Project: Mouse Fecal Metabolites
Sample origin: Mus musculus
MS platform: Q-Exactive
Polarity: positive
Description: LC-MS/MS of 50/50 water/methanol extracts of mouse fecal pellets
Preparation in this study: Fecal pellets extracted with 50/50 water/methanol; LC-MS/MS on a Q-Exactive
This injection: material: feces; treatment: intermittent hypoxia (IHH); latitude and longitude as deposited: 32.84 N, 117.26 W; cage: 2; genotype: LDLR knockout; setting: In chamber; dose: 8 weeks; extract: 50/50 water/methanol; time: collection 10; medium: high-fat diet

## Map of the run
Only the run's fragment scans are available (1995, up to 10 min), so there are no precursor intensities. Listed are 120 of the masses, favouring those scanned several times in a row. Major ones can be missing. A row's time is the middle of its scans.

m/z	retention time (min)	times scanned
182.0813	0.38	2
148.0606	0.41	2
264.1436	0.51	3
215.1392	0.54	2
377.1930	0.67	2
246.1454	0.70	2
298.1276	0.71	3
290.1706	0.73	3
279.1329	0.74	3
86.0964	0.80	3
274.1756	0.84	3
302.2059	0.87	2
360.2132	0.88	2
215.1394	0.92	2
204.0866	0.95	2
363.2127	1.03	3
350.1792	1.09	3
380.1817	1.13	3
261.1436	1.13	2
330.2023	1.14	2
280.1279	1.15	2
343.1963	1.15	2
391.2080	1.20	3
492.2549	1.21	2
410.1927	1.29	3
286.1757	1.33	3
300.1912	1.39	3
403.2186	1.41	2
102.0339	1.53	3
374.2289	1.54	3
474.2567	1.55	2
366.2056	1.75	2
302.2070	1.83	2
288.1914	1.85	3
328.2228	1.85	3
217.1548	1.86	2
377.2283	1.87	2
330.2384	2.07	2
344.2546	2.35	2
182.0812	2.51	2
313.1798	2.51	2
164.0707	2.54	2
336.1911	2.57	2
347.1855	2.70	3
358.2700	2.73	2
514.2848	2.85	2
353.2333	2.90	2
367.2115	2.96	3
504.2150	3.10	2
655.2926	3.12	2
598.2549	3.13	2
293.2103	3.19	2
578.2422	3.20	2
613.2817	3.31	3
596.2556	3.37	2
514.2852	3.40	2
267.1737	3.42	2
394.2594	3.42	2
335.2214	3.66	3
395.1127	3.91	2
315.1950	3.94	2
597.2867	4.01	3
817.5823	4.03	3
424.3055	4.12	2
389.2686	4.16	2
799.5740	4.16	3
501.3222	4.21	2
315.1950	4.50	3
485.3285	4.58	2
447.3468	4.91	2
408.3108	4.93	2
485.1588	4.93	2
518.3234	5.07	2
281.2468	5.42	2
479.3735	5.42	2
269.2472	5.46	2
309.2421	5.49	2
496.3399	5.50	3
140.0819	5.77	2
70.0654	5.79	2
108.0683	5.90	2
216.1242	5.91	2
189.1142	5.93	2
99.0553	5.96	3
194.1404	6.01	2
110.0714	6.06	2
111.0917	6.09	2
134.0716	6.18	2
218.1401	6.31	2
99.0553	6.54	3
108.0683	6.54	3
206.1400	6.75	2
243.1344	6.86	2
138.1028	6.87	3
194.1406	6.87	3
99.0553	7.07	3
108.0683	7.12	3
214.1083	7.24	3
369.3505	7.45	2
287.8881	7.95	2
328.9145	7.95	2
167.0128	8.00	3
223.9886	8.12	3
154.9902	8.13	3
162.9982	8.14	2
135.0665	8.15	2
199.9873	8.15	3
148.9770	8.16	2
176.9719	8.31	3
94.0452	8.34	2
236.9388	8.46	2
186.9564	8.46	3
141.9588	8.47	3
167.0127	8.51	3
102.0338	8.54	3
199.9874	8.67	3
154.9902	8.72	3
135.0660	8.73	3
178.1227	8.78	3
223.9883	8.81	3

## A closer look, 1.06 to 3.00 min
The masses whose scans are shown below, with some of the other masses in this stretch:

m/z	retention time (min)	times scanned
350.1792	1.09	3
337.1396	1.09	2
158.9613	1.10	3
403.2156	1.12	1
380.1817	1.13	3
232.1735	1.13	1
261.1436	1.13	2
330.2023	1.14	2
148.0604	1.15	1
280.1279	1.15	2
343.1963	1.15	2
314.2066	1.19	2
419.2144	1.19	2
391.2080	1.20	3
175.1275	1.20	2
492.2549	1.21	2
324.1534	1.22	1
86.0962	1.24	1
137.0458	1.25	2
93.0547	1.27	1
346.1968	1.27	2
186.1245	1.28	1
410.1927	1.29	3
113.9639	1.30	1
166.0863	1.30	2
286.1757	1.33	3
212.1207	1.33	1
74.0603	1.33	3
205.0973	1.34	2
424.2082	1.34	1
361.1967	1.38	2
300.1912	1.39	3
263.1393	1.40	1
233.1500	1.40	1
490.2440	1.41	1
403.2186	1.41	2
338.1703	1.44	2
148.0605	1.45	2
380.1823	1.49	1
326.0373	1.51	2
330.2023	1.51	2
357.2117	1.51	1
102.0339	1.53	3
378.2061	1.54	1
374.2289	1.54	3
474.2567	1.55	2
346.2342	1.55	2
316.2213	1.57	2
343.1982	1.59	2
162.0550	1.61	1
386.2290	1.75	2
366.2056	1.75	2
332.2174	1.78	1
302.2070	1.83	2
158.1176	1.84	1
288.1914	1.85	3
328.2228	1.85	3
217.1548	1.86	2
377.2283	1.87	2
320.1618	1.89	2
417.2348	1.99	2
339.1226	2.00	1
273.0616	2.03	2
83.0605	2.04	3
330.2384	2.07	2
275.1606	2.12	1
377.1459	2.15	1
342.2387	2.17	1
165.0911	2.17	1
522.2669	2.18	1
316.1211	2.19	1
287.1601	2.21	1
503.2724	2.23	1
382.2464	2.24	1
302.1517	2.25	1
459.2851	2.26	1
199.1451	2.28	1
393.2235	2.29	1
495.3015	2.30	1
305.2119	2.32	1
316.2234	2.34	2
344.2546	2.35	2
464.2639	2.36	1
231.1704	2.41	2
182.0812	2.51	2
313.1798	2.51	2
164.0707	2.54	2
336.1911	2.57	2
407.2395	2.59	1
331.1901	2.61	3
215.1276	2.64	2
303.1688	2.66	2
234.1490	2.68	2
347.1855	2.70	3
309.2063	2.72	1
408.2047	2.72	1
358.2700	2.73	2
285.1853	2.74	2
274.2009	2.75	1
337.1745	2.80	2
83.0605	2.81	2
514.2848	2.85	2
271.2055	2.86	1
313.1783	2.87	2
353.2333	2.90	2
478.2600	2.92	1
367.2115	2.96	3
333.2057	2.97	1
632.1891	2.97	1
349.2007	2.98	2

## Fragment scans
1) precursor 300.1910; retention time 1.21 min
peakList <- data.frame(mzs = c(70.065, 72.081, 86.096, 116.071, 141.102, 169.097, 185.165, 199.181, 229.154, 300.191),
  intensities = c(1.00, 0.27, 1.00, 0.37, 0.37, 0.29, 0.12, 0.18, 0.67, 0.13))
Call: [M+H]+ of C14H25N3O4; a weak lead is Ala-Pro-Ile, CCC(C)C(NC(=O)C1CCCN1C(=O)C(C)N)C(=O)O or something close to it. Class: Carboxylic acids and derivatives.
Structure candidates for C14H25N3O4 [M+H]+, most likely first: 11% Ala-Pro-Ile, CCC(C)C(NC(=O)C1CCCN1C(=O)C(C)N)C(=O)O | 5% Ala-Pro-Leu, CC(C)CC(NC(=O)C1CCCN1C(=O)C(C)N)C(=O)O | 84% not listed
Annotated peaks: 300.191 C14H26N3O4+ precursor | 229.154 C11H21N2O3+ (C3H5NO lost) | 199.181 C11H23N2O+ | 185.165 C10H21N2O+ | 169.097 C8H13N2O2+ | 141.102 C7H13N2O+ | 116.071 C5H10NO2+ | 86.096 C5H12N+ | 72.081 C4H10N+ | 70.065 C4H8N+

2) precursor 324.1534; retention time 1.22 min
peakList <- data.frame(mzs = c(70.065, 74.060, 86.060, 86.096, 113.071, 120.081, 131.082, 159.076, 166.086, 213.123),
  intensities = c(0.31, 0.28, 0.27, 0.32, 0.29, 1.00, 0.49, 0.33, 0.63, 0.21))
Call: [M+H]+ of C15H21N3O5; a weak lead is Gly-Thr-Phe, CC(O)C(NC(=O)CN)C(=O)NC(Cc1ccccc1)C(=O)O or something close to it. Class: Carboxylic acids and derivatives.
Annotated peaks: 213.123 C10H17N2O3+ | 166.086 C9H12NO2+ | 159.076 C6H11N2O3+ | 131.082 C5H11N2O2+ | 120.081 C8H10N+ | 113.071 C5H9N2O+ | 86.096 C5H12N+ | 86.060 C4H8NO+ | 74.060 C3H8NO+ | 70.065 C4H8N+

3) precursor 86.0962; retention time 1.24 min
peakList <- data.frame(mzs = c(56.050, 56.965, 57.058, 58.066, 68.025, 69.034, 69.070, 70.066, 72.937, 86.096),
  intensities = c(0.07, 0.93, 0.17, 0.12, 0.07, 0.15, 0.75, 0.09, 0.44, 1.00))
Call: Composition C5H12N+; not identified further. May be an in-source fragment.

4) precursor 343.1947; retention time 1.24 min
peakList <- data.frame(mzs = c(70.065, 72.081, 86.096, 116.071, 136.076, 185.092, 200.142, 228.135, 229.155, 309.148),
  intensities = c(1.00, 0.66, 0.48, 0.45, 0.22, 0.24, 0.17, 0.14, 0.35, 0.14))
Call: Fragments with one fitting formula: 116.071 C5H10NO2+, 86.096 C5H12N+, 72.081 C4H10N+, 70.065 C4H8N+. Commonly read as 86.096 (leucine or isoleucine immonium), 70.065 (proline immonium), though other structures fit. Formula: undetermined. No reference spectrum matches.

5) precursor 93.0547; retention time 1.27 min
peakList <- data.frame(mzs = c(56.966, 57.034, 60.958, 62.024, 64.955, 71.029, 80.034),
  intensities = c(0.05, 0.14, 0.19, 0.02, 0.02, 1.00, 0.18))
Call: Composition C3H9O3+; not identified further. Much of the strong signal is not assigned to this ion.

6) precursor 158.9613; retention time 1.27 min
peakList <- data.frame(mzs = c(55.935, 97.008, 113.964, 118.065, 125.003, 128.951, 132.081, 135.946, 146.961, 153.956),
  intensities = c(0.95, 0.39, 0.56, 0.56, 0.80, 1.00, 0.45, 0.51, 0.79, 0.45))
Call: Likely salt cluster ion.

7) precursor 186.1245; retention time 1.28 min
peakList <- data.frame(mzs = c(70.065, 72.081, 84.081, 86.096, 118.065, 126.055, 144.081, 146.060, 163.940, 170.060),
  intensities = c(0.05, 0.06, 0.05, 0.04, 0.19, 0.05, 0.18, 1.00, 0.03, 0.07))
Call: Ion formula probably C8H16N3O2+. The call may need more than this one scan. Much of the strong signal is not assigned to this ion.

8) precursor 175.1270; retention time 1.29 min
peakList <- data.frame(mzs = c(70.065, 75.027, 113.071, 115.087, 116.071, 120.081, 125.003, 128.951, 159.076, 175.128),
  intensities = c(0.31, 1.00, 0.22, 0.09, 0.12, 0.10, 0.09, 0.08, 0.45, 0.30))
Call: Ion formula probably C8H19N2S+.
Annotated peaks: 175.128 C8H19N2S+ precursor | 75.027 C3H7S+ | 70.065 C4H8N+

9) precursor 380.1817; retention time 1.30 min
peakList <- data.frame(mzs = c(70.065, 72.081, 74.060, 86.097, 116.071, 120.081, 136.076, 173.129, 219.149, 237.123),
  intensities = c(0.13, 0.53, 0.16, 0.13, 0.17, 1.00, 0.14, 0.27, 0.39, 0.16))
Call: [M+H]+ of C18H25N3O6; probably Val-Phe-Asp, CC(C)C(N)C(=O)NC(Cc1ccccc1)C(=O)NC(CC(=O)O)C(=O)O or a near isomer. Class: Polypeptides.
Annotated peaks: 237.123 C12H17N2O3+ | 219.149 C13H19N2O+ | 173.129 C8H17N2O2+ | 136.076 C8H10NO+ | 120.081 C8H10N+ | 116.071 C5H10NO2+ | 86.097 C5H12N+ | 74.060 C3H8NO+ | 72.081 C4H10N+ | 70.065 C4H8N+

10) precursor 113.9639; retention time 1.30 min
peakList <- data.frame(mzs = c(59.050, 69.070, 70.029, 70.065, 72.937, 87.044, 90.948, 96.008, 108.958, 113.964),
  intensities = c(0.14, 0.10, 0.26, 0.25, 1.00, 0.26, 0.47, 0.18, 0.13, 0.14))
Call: Likely iron adduct ion: FeC2H4NO+.

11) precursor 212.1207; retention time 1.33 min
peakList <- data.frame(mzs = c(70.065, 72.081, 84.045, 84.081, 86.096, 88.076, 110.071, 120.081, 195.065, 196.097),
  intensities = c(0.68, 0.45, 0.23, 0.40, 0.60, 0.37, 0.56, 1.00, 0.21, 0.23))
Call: Fragments with one fitting formula: 120.081 C8H10N+, 86.096 C5H12N+, 84.081 C5H10N+, 72.081 C4H10N+, 70.065 C4H8N+. Commonly read as 120.081 (phenylalanine immonium), 86.096 (leucine or isoleucine immonium), 84.081 (lysine or pipecolate immonium), though other structures fit. Formula: undetermined. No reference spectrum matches.

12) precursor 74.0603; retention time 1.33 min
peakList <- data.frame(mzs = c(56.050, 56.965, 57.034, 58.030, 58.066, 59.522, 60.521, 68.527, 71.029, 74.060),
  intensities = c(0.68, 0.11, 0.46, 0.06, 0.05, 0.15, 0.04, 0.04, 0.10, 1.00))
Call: Composition C3H8NO+; not identified further. May be an in-source fragment.
Annotated peaks: 74.060 C3H8NO+ precursor | 58.030 C2H4NO+ (CH4 lost) | 57.034 C3H5O+ (NH3 lost) | 56.050 C3H6N+ (H2O lost)

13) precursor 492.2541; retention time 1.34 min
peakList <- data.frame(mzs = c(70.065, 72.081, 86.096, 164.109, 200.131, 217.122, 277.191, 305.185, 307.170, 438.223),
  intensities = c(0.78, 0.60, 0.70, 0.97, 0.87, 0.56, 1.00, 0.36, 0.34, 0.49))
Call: Losses from the precursor: 3 H2O to 438.223. Fragments with one fitting formula: 86.096 C5H12N+, 72.081 C4H10N+, 70.065 C4H8N+. Commonly read as 86.096 (leucine or isoleucine immonium), 70.065 (proline immonium), though other structures fit. Formula: undetermined. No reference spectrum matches.

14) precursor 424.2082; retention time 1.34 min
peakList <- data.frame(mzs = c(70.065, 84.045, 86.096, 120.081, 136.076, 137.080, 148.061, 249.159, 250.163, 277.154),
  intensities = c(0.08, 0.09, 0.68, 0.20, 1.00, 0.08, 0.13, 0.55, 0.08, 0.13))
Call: [M+H]+ of C20H29N3O7; a weak lead is Tyr-Leu-Glu, CC(C)CC(NC(=O)C(N)Cc1ccc(O)cc1)C(=O)NC(CCC(=O)O)C(=O)O or something close to it. Class: Polypeptides.
Structure candidates for C20H29N3O7 [M+H]+, most likely first: 10% Tyr-Leu-Glu, CC(C)CC(NC(=O)C(N)Cc1ccc(O)cc1)C(=O)NC(CCC(=O)O)C(=O)O | 4% Leu-Tyr-Glu, CC(C)CC(N)C(=O)NC(Cc1ccc(O)cc1)C(=O)NC(CCC(=O)O)C(=O)O | 4% Tyr-Ile-Glu, CCC(C)C(NC(=O)C(N)Cc1ccc(O)cc1)C(=O)NC(CCC(=O)O)C(=O)O | 82% not listed
Annotated peaks: 277.154 C15H21N2O3+ | 249.159 C14H21N2O2+ | 148.061 C5H10NO4+ | 136.076 C8H10NO+ | 120.081 C8H10N+ | 86.096 C5H12N+ | 84.045 C4H6NO+ | 70.065 C4H8N+

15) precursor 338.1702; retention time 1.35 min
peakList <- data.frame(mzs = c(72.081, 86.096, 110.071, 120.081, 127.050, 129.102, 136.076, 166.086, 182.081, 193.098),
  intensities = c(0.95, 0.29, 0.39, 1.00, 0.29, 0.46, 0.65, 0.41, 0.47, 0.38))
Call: [M+H]+ of C16H23N3O5; a weak lead is Val-Gly-Tyr, CC(C)C(N)C(=O)NCC(=O)NC(Cc1ccc(O)cc1)C(=O)O or something close to it.
Structure candidates for C16H23N3O5 [M+H]+, most likely first: 34% Val-Gly-Tyr, CC(C)C(N)C(=O)NCC(=O)NC(Cc1ccc(O)cc1)C(=O)O | 8% Gly-Val-Tyr, CC(C)C(NC(=O)CN)C(=O)NC(Cc1ccc(O)cc1)C(=O)O | 58% not listed
Annotated peaks: 193.098 C10H13N2O2+ | 182.081 C9H12NO3+ | 166.086 C9H12NO2+ | 136.076 C8H10NO+ | 129.102 C6H13N2O+ | 127.050 C5H7N2O2+ | 120.081 C8H10N+ | 110.071 C5H8N3+ | 86.096 C5H12N+ | 72.081 C4H10N+

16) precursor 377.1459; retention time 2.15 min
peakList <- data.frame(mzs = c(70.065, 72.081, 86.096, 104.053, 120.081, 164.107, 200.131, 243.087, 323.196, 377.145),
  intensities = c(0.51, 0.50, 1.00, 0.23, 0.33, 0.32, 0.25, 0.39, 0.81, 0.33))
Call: [M+H]+ of C17H20N4O6, probably Riboflavin, Cc1cc2nc3c(=O)[nH]c(=O)nc-3n(CC(O)C(O)C(O)CO)c2cc1C. Class: Pteridines and derivatives.
Structure candidates for C17H20N4O6 [M+H]+, most likely first: 78% Riboflavin, Cc1cc2nc3c(=O)[nH]c(=O)nc-3n(CC(O)C(O)C(O)CO)c2cc1C | 4% Cc1cc2nc3[nH]c(=O)n(CC(O)C(O)C(O)CO)c(=O)c3nc2cc1C | 18% not listed
Annotated peaks: 377.145 C17H21N4O6+ precursor | 200.131 C13H16N2+• | 164.107 C10H14NO+ | 120.081 C8H10N+ | 86.096 C5H12N+ | 72.081 C4H10N+ | 70.065 C4H8N+

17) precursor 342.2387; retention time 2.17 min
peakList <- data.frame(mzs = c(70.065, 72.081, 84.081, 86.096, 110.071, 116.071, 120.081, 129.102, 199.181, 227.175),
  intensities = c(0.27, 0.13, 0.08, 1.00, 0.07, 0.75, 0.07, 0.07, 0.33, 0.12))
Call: [M+H]+ of C17H31N3O4; a weak lead is Ile-Ile-Pro, CCC(C)C(N)C(=O)NC(C(=O)N1CCCC1C(=O)O)C(C)CC or something close to it. Class: Carboxylic acids and derivatives.
Structure candidates for C17H31N3O4 [M+H]+, most likely first: 25% Ile-Ile-Pro, CCC(C)C(N)C(=O)NC(C(=O)N1CCCC1C(=O)O)C(C)CC | 8% Ile-Leu-Pro, CCC(C)C(N)C(=O)NC(CC(C)C)C(=O)N1CCCC1C(=O)O | 5% Leu-Ile-Pro, CCC(C)C(NC(=O)C(N)CC(C)C)C(=O)N1CCCC1C(=O)O | 5% Leu-Leu-Pro, CC(C)CC(N)C(=O)NC(CC(C)C)C(=O)N1CCCC1C(=O)O | 57% not listed
Annotated peaks: 227.175 C12H23N2O2+ | 199.181 C11H23N2O+ | 129.102 C6H13N2O+ | 120.081 C8H10N+ | 116.071 C5H10NO2+ | 110.071 C5H8N3+ | 86.096 C5H12N+ | 84.081 C5H10N+ | 72.081 C4H10N+ | 70.065 C4H8N+

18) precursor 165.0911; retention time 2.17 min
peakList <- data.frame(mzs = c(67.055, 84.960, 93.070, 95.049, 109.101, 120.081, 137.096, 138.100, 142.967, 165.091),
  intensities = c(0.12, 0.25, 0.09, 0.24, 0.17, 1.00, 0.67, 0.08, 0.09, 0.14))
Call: Losses from the precursor: CO to 137.096. Fragments with one fitting formula: 120.081 C8H10N+, 109.101 C8H13+, 93.070 C7H9+, 67.055 C5H7+. Commonly read as 120.081 (phenylalanine immonium), though other structures fit. Formula: undetermined. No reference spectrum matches.

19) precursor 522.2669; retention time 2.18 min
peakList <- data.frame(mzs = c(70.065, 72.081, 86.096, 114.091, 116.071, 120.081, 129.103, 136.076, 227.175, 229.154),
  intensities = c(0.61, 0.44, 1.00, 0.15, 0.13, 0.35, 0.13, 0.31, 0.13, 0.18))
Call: Fragments with one fitting formula: 120.081 C8H10N+, 116.071 C5H10NO2+, 86.096 C5H12N+, 72.081 C4H10N+, 70.065 C4H8N+. Commonly read as 120.081 (phenylalanine immonium), 86.096 (leucine or isoleucine immonium), 70.065 (proline immonium), though other structures fit. Formula: undetermined. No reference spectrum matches.

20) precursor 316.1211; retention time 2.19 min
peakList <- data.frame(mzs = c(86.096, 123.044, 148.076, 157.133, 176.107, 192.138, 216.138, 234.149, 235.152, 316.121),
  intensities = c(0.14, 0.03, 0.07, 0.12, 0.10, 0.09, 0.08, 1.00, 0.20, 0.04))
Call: Ion formula probably C14H22NO5S+.
Annotated peaks: 316.121 C14H22NO5S+ precursor | 234.149 C14H20NO2+ (H2O3S lost) | 216.138 C14H18NO+ | 192.138 C12H18NO+ | 176.107 C11H14NO+ | 148.076 C9H10NO+ | 86.096 C5H12N+

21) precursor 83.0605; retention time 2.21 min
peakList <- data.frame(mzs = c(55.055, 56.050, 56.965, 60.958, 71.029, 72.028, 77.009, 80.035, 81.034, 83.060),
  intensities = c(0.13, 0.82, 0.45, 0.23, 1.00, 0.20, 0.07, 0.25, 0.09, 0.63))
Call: Composition C4H7N2+; not identified further. A better scan would help confirm this. Much of the strong signal is not assigned to this ion.

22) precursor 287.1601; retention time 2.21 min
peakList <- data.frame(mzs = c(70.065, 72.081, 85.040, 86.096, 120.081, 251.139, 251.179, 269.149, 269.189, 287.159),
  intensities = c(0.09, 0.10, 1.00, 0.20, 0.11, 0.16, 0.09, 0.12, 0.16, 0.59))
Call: Ion formula probably C13H23N2O5+.
Annotated peaks: 287.159 C13H23N2O5+ precursor | 269.149 C13H21N2O4+ (H2O lost) | 251.139 C13H19N2O3+ (2 H2O lost) | 120.081 C8H10N+ | 86.096 C5H12N+ | 85.040 C3H5N2O+ | 72.081 C4H10N+ | 70.065 C4H8N+

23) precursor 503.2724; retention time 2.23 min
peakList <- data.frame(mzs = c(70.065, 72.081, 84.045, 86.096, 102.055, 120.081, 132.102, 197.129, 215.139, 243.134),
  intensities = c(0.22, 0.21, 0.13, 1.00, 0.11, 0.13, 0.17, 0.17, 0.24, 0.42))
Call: Ion C22H39N4O9+, likely [M+H]+ of C22H38N4O9; structure open.
Structure candidates for C22H38N4O9 [M+H]+, most likely first: 13% CC(C)CC(N)C(=O)NC(CCC(=O)O)C(=O)NC(CCC(=O)O)C(=O)NC(CC(C)C)C(=O)O | 87% not listed
Annotated peaks: 243.134 C11H19N2O4+ | 215.139 C10H19N2O3+ | 197.129 C10H17N2O2+ | 132.102 C6H14NO2+ | 120.081 C8H10N+ | 102.055 C4H8NO2+ | 86.096 C5H12N+ | 84.045 C4H6NO+ | 72.081 C4H10N+ | 70.065 C4H8N+

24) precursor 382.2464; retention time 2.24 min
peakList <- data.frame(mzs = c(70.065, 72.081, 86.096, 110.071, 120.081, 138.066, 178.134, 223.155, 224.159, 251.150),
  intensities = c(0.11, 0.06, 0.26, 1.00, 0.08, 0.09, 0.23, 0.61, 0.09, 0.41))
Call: Ion C18H32N5O4+, likely [M+H]+ of C18H31N5O4; structure open. Class: Polypeptides.
Structure candidates for C18H31N5O4 [M+H]+, most likely first: 16% CC(C)CC(NC(=O)C(CC(C)C)NC(=O)C(N)Cc1cnc[nH]1)C(=O)O | 8% CCC(C)C(NC(=O)C(CC(C)C)NC(=O)C(N)Cc1cnc[nH]1)C(=O)O | 8% CCC(C)C(NC(=O)C(NC(=O)C(N)Cc1cnc[nH]1)C(C)CC)C(=O)O | 6% CCC(C)C(NC(=O)C(N)Cc1cnc[nH]1)C(=O)NC(CC(C)C)C(=O)O | 62% not listed
Annotated peaks: 251.150 C12H19N4O2+ | 223.155 C11H19N4O+ | 178.134 C10H16N3+ | 138.066 C6H8N3O+ | 120.081 C8H10N+ | 110.071 C5H8N3+ | 86.096 C5H12N+ | 72.081 C4H10N+ | 70.065 C4H8N+

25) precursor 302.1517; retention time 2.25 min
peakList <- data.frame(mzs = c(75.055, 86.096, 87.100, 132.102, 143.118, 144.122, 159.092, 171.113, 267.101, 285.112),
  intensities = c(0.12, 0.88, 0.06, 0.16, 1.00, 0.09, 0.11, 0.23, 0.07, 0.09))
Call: [M+H]+ of C16H19N3O3; a weak lead is trp-pro, NC(Cc1c[nH]c2ccccc12)C(=O)N1CCCC1C(=O)O or something close to it.
Annotated peaks: 171.113 C8H15N2O2+ | 159.092 C10H11N2+ | 143.118 C7H15N2O+ | 132.102 C6H14NO2+ | 86.096 C5H12N+ | 75.055 C2H7N2O+

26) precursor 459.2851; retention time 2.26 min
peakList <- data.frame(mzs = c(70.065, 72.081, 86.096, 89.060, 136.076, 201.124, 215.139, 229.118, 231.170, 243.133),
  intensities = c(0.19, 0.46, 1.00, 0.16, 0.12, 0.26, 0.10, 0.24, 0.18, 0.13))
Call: Fragments with one fitting formula: 89.060 C4H9O2+, 86.096 C5H12N+, 72.081 C4H10N+, 70.065 C4H8N+. Commonly read as 89.060 (polyethylene glycol unit), 86.096 (leucine or isoleucine immonium), 70.065 (proline immonium), though other structures fit. Tentative formulas, best first: C26H39N2O5+, score 0.25. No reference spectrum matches.

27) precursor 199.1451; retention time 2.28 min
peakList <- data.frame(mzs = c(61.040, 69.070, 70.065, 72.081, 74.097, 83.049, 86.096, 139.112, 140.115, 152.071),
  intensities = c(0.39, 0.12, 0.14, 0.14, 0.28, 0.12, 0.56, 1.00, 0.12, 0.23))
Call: Ion formula probably C10H19N2O2+. The call may need more than this one scan.
Structure candidates for C10H18N2O2 [M+H]+, most likely first: 6% N-carbamoyl-2-ethylideneheptanamide, CC=C(CCCCC)C(=O)NC(N)=O | 6% 2-amino-5-hexyl-5-methyl-1,3-oxazol-4-one, CCCCCCC1(C)OC(N)=NC1=O | 88% not listed
Annotated peaks: 139.112 C9H15O+ (CH4N2O lost) | 86.096 C5H12N+ | 83.049 C5H7O+ | 74.097 C4H12N+ | 72.081 C4H10N+ | 70.065 C4H8N+ | 69.070 C5H9+

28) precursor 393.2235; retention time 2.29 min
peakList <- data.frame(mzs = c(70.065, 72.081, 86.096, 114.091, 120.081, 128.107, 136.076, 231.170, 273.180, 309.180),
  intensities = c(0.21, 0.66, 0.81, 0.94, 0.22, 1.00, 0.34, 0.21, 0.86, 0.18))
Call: Ion C17H33N2O8+, likely [M+H]+ of C17H32N2O8; structure open. Class: Carboxylic acids and derivatives.
Annotated peaks: 309.180 C16H25N2O4+ | 273.180 C13H25N2O4+ | 231.170 C11H23N2O3+ | 136.076 C8H10NO+ | 128.107 C7H14NO+ | 120.081 C8H10N+ | 114.091 C6H12NO+ | 86.096 C5H12N+ | 72.081 C4H10N+ | 70.065 C4H8N+

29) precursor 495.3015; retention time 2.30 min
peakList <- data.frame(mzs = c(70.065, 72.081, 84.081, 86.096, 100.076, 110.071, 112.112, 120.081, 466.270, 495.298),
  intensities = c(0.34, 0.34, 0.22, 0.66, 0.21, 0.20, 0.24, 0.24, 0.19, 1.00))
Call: Fragments with one fitting formula: 120.081 C8H10N+, 112.112 C7H14N+, 86.096 C5H12N+, 84.081 C5H10N+, 72.081 C4H10N+, 70.065 C4H8N+. Commonly read as 120.081 (phenylalanine immonium), 86.096 (leucine or isoleucine immonium), 84.081 (lysine or pipecolate immonium), though other structures fit. Formula: undetermined. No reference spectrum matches.

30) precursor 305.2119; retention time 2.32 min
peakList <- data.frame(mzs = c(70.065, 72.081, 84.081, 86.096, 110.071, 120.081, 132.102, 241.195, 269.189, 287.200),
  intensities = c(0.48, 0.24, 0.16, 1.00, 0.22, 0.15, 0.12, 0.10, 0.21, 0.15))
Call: Losses from the precursor: H2O to 287.200, CH2O2 + H2O to 241.195. Fragments with one fitting formula: 86.096 C5H12N+, 84.081 C5H10N+, 72.081 C4H10N+, 70.065 C4H8N+. Commonly read as 86.096 (leucine or isoleucine immonium), 84.081 (lysine or pipecolate immonium), 70.065 (proline immonium), though other structures fit. Formula: undetermined. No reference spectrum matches.

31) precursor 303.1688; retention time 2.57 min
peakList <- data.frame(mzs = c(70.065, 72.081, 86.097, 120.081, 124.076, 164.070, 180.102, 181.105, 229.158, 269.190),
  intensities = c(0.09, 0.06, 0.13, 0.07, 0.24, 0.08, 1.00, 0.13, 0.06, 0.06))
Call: Ion formula probably C17H23N2O3+. A better scan would help confirm this.
Annotated peaks: 229.158 C16H21O+ (CH2N2O2 lost) | 180.102 C10H14NO2+ | 164.070 C9H10NO2+ | 124.076 C7H10NO+ | 120.081 C8H10N+ | 86.097 C5H12N+ | 72.081 C4H10N+ | 70.065 C4H8N+

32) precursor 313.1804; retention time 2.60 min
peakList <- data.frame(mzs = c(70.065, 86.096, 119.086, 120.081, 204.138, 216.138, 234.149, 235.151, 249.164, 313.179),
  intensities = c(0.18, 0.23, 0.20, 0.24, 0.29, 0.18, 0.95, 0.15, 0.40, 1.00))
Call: Losses from the precursor: CH2O2 + H2O to 249.164. Fragments with one fitting formula: 120.081 C8H10N+, 119.086 C9H11+, 86.096 C5H12N+, 70.065 C4H8N+. Commonly read as 120.081 (phenylalanine immonium), 86.096 (leucine or isoleucine immonium), 70.065 (proline immonium), though other structures fit. Formula: undetermined. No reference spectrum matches.

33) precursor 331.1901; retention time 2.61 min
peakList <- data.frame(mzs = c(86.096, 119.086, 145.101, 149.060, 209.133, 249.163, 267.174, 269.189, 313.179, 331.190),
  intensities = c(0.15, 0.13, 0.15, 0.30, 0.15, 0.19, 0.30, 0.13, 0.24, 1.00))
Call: Losses from the precursor: H2O to 313.179, CH2O2 + H2O to 267.174. Fragments with one fitting formula: 145.101 C11H13+, 119.086 C9H11+, 86.096 C5H12N+. Commonly read as 86.096 (leucine or isoleucine immonium), though other structures fit. Formula: undetermined. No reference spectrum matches.

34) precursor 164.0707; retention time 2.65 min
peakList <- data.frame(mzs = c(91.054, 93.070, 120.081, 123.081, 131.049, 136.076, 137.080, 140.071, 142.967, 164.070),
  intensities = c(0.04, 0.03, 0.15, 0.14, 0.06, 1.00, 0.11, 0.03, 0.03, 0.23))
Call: [M+H-H2O]+ of C9H11NO3; a weak lead is Tyrosine, NC(Cc1ccc(O)cc1)C(=O)O or something close to it.
Structure candidates for C9H11NO3 [M+H-H2O]+, most likely first: 7% Tyrosine, NC(Cc1ccc(O)cc1)C(=O)O | 3% 3-Hydroxyphenylalanine, NC(Cc1cccc(O)c1)C(=O)O | 90% not listed
Annotated peaks: 164.070 C9H10NO2+ precursor | 136.076 C8H10NO+ (CO lost) | 120.081 C8H10N+ (CO2 lost) | 91.054 C7H7+ (C2H3NO2 lost)

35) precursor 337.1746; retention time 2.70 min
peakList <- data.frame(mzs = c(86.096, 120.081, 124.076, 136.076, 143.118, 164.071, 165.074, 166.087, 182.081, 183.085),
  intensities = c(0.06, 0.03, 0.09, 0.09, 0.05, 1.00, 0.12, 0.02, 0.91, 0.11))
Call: Ion C17H25N2O5+, likely [M+H]+ of C17H24N2O5; structure open. A better scan would help confirm this.
Annotated peaks: 182.081 C9H12NO3+ | 164.071 C9H10NO2+ | 143.118 C7H15N2O+ | 136.076 C8H10NO+ | 124.076 C7H10NO+ | 86.096 C5H12N+

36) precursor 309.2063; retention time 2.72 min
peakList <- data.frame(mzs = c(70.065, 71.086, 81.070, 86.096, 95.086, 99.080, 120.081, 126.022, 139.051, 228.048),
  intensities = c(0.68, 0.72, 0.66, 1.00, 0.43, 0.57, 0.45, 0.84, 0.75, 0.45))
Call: Fragments with one fitting formula: 120.081 C8H10N+, 95.086 C7H11+, 86.096 C5H12N+, 81.070 C6H9+, 71.086 C5H11+, 70.065 C4H8N+. Commonly read as 120.081 (phenylalanine immonium), 86.096 (leucine or isoleucine immonium), 70.065 (proline immonium), though other structures fit. Formula: undetermined. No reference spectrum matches.

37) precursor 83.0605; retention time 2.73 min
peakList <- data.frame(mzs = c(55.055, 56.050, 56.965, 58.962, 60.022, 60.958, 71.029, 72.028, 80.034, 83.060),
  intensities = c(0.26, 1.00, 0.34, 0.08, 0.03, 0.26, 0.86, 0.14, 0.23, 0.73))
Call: Composition C4H7N2+; not identified further. A better scan would help confirm this.

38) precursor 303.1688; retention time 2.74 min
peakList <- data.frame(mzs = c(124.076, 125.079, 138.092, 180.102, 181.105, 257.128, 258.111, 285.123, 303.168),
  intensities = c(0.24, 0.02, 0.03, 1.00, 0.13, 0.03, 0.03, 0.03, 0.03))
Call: Ion formula probably C17H23N2O3+.
Annotated peaks: 303.168 C17H23N2O3+ precursor | 180.102 C10H14NO2+ | 124.076 C7H10NO+

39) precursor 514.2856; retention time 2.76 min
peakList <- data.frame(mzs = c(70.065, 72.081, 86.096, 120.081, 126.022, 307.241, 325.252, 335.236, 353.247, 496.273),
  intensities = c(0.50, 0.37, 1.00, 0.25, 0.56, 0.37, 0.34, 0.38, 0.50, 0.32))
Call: [M+H]+ of C26H43NO7S; a weak lead is CC(CCC(=O)NCCS(=O)(=O)O)C1CCC2C3C(O)CC4CC(O)CCC4(C)C3CC(=O)C12C or something close to it. Class: Steroids and steroid derivatives.
Structure candidates for C26H43NO7S [M+H]+, most likely first: 23% CC(CCC(=O)NCCS(=O)(=O)O)C1CCC2C3C(O)CC4CC(O)CCC4(C)C3CC(=O)C12C | 4% CC(C=CC(=O)NCCS(=O)(=O)O)C1CCC2C3C(O)C(O)C4CC(O)CCC4(C)C3CCC12C | 73% not listed
Annotated peaks: 496.273 C26H42NO6S+ (H2O lost) | 353.247 C24H33O2+ | 335.236 C24H31O+ | 325.252 C23H33O+ | 307.241 C23H31+ | 126.022 C2H8NO3S+ | 120.081 C8H10N+ | 86.096 C5H12N+ | 72.081 C4H10N+ | 70.065 C4H8N+

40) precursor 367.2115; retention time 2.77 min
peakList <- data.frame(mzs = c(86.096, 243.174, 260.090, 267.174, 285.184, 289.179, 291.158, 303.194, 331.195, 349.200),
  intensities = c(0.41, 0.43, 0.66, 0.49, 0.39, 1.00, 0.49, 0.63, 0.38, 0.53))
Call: Losses from the precursor: H2O to 349.200, CH2O2 + H2O to 303.194. Fragments with one fitting formula: 86.096 C5H12N+. Commonly read as 86.096 (leucine or isoleucine immonium), though other structures fit. Formula: undetermined. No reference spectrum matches.

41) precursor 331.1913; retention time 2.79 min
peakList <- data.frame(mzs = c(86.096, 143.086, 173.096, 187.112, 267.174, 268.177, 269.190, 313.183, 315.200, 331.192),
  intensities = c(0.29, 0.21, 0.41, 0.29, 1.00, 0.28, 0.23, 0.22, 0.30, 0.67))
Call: Fragments with one fitting formula: 143.086 C11H11+, 86.096 C5H12N+. Commonly read as 86.096 (leucine or isoleucine immonium), though other structures fit. Formula: undetermined. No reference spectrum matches.

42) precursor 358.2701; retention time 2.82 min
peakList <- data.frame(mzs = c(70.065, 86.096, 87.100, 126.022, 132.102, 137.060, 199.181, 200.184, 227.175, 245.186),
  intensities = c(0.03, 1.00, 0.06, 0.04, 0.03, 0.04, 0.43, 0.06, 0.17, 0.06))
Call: Ion C18H36N3O4+, likely [M+H]+ of C18H35N3O4; structure open.
Structure candidates for C18H35N3O4 [M+H]+, most likely first: 15% Leu-leu-leu, CC(C)CC(N)C(=O)NC(CC(C)C)C(=O)NC(CC(C)C)C(=O)O | 4% Ile-Ile-Ile, CCC(C)C(N)C(=O)NC(C(=O)NC(C(=O)O)C(C)CC)C(C)CC | 81% not listed
Annotated peaks: 245.186 C12H25N2O3+ | 227.175 C12H23N2O2+ | 199.181 C11H23N2O+ | 86.096 C5H12N+

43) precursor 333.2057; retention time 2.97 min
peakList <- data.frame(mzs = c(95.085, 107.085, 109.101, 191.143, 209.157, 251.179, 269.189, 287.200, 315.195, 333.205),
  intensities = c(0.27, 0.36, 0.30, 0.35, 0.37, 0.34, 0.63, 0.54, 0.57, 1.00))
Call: Losses from the precursor: H2O to 315.195, CH2O2 to 287.200, CH2O2 + H2O to 269.189. Fragments with one fitting formula: 109.101 C8H13+, 107.085 C8H11+, 95.085 C7H11+. Formula: undetermined. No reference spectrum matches.

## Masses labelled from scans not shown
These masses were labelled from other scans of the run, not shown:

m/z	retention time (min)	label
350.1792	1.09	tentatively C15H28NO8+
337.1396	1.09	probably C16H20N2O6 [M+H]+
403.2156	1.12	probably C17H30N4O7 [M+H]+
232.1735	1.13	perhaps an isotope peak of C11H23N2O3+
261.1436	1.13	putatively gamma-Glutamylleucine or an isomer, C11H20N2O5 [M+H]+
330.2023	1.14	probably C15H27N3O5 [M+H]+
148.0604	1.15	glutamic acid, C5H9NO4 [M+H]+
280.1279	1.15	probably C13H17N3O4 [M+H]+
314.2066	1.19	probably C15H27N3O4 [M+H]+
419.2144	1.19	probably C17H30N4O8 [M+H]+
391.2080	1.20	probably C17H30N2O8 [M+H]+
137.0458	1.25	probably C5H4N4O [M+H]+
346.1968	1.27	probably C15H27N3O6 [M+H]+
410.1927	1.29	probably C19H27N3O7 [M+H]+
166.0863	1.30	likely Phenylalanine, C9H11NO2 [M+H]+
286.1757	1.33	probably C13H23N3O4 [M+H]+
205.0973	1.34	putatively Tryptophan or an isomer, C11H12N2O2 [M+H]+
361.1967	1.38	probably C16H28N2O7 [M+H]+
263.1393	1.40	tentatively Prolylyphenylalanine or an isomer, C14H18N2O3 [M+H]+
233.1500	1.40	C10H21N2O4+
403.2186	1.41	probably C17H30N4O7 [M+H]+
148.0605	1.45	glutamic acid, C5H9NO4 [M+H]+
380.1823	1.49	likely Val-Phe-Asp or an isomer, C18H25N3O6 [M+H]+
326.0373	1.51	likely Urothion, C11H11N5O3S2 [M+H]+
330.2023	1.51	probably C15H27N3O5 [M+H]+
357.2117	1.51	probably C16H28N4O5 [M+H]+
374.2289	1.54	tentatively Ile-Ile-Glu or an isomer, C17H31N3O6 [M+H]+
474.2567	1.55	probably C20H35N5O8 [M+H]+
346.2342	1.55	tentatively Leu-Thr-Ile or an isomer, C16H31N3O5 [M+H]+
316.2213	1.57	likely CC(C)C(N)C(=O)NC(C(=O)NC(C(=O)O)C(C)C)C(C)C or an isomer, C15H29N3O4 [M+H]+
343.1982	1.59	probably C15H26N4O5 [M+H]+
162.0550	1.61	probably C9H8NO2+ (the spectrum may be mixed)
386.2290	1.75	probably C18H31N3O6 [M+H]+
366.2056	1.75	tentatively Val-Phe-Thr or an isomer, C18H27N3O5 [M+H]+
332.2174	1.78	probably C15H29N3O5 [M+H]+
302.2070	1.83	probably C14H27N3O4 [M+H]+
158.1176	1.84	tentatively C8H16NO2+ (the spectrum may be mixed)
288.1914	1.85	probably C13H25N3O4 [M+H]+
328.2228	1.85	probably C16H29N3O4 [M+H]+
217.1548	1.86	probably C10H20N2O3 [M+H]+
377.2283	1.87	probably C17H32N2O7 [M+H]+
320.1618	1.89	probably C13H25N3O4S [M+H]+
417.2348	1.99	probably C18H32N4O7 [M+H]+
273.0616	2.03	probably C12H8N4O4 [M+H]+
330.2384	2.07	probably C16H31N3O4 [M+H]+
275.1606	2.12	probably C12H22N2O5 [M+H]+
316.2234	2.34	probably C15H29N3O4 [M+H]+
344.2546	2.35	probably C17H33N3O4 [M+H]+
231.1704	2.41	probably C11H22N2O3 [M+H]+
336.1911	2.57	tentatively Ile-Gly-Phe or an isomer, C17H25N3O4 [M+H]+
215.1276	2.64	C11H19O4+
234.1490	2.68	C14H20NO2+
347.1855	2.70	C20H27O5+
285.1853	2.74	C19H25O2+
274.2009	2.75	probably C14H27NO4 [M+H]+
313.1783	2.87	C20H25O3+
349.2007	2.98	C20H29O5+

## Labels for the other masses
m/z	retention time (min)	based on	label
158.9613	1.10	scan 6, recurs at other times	probably a salt cluster ion (perhaps background, or a peak's tail)
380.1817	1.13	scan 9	likely Val-Phe-Asp or an isomer, C18H25N3O6 [M+H]+
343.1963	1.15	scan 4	not assigned
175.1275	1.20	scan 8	tentatively C8H19N2S+
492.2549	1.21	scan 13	not assigned
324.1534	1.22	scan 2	tentatively Gly-Thr-Phe or an isomer, C15H21N3O5 [M+H]+
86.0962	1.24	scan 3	probably C5H12N+
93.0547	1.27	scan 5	probably C3H9O3+ (the spectrum may be mixed)
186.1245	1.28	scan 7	tentatively C8H16N3O2+ (the spectrum may be mixed)
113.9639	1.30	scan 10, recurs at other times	probably an iron adduct ion (perhaps background, or a peak's tail)
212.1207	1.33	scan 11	not assigned
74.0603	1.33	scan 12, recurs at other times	C3H8NO+ (perhaps background, or a peak's tail)
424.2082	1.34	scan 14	tentatively Tyr-Leu-Glu or an isomer, C20H29N3O7 [M+H]+
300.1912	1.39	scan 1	tentatively Ala-Pro-Ile or an isomer, C14H25N3O4 [M+H]+
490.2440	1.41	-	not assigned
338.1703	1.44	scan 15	tentatively Val-Gly-Tyr or an isomer, C16H23N3O5 [M+H]+
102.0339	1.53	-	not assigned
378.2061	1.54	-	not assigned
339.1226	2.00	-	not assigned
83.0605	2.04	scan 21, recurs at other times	probably C4H7N2+ (the spectrum may be mixed) (perhaps background, or a peak's tail)
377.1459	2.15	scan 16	likely Riboflavin, C17H20N4O6 [M+H]+
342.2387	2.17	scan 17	tentatively Ile-Ile-Pro or an isomer, C17H31N3O4 [M+H]+
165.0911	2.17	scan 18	not assigned
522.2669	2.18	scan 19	not assigned
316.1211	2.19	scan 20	tentatively C14H22NO5S+
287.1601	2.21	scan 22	tentatively C13H23N2O5+
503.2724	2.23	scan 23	probably C22H38N4O9 [M+H]+
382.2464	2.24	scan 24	probably C18H31N5O4 [M+H]+
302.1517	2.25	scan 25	tentatively trp-pro or an isomer, C16H19N3O3 [M+H]+
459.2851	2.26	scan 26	not assigned
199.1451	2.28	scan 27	tentatively C10H19N2O2+
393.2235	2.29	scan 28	probably C17H32N2O8 [M+H]+
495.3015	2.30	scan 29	not assigned
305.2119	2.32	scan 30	not assigned
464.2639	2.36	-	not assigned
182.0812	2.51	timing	probably [M+H]+ of the molecule that gives 164.0707 (tentatively Tyrosine or an isomer)
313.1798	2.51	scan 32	not assigned
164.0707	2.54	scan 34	tentatively Tyrosine or an isomer, C9H11NO3 [M+H-H2O]+
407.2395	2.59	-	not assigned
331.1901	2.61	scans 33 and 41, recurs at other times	not assigned (perhaps background, or a peak's tail)
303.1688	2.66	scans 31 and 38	tentatively C17H23N2O3+
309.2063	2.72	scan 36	not assigned
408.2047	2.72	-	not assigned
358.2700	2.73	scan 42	probably C18H35N3O4 [M+H]+
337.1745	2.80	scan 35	probably C17H24N2O5 [M+H]+
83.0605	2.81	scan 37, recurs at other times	probably C4H7N2+ (perhaps background, or a peak's tail)
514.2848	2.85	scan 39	tentatively CC(CCC(=O)NCCS(=O)(=O)O)C1CCC2C3C(O)CC4CC(O)CCC4(C)C3CC(=O)C12C or an isomer, C26H43NO7S [M+H]+
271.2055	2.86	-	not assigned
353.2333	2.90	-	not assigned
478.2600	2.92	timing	probably [M+H-2H2O]+ of the molecule that gives 514.2848 (C26H43NO7S)
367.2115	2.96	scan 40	not assigned
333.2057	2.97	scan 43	not assigned
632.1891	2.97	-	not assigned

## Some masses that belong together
- At 2.54 min, 2 masses probably come from one molecule, tentatively Tyrosine or an isomer (C9H11NO3): 164.0707 [M+H-H2O]+ and 182.0812 [M+H]+.
- At 2.85 min, 2 masses probably come from one molecule, tentatively CC(CCC(=O)NCCS(=O)(=O)O)C1CCC2C3C(O)CC4CC(O)CCC4(C)C3CC(=O)C12C or an isomer (C26H43NO7S): 514.2848 [M+H]+ and 478.2600 [M+H-2H2O]+.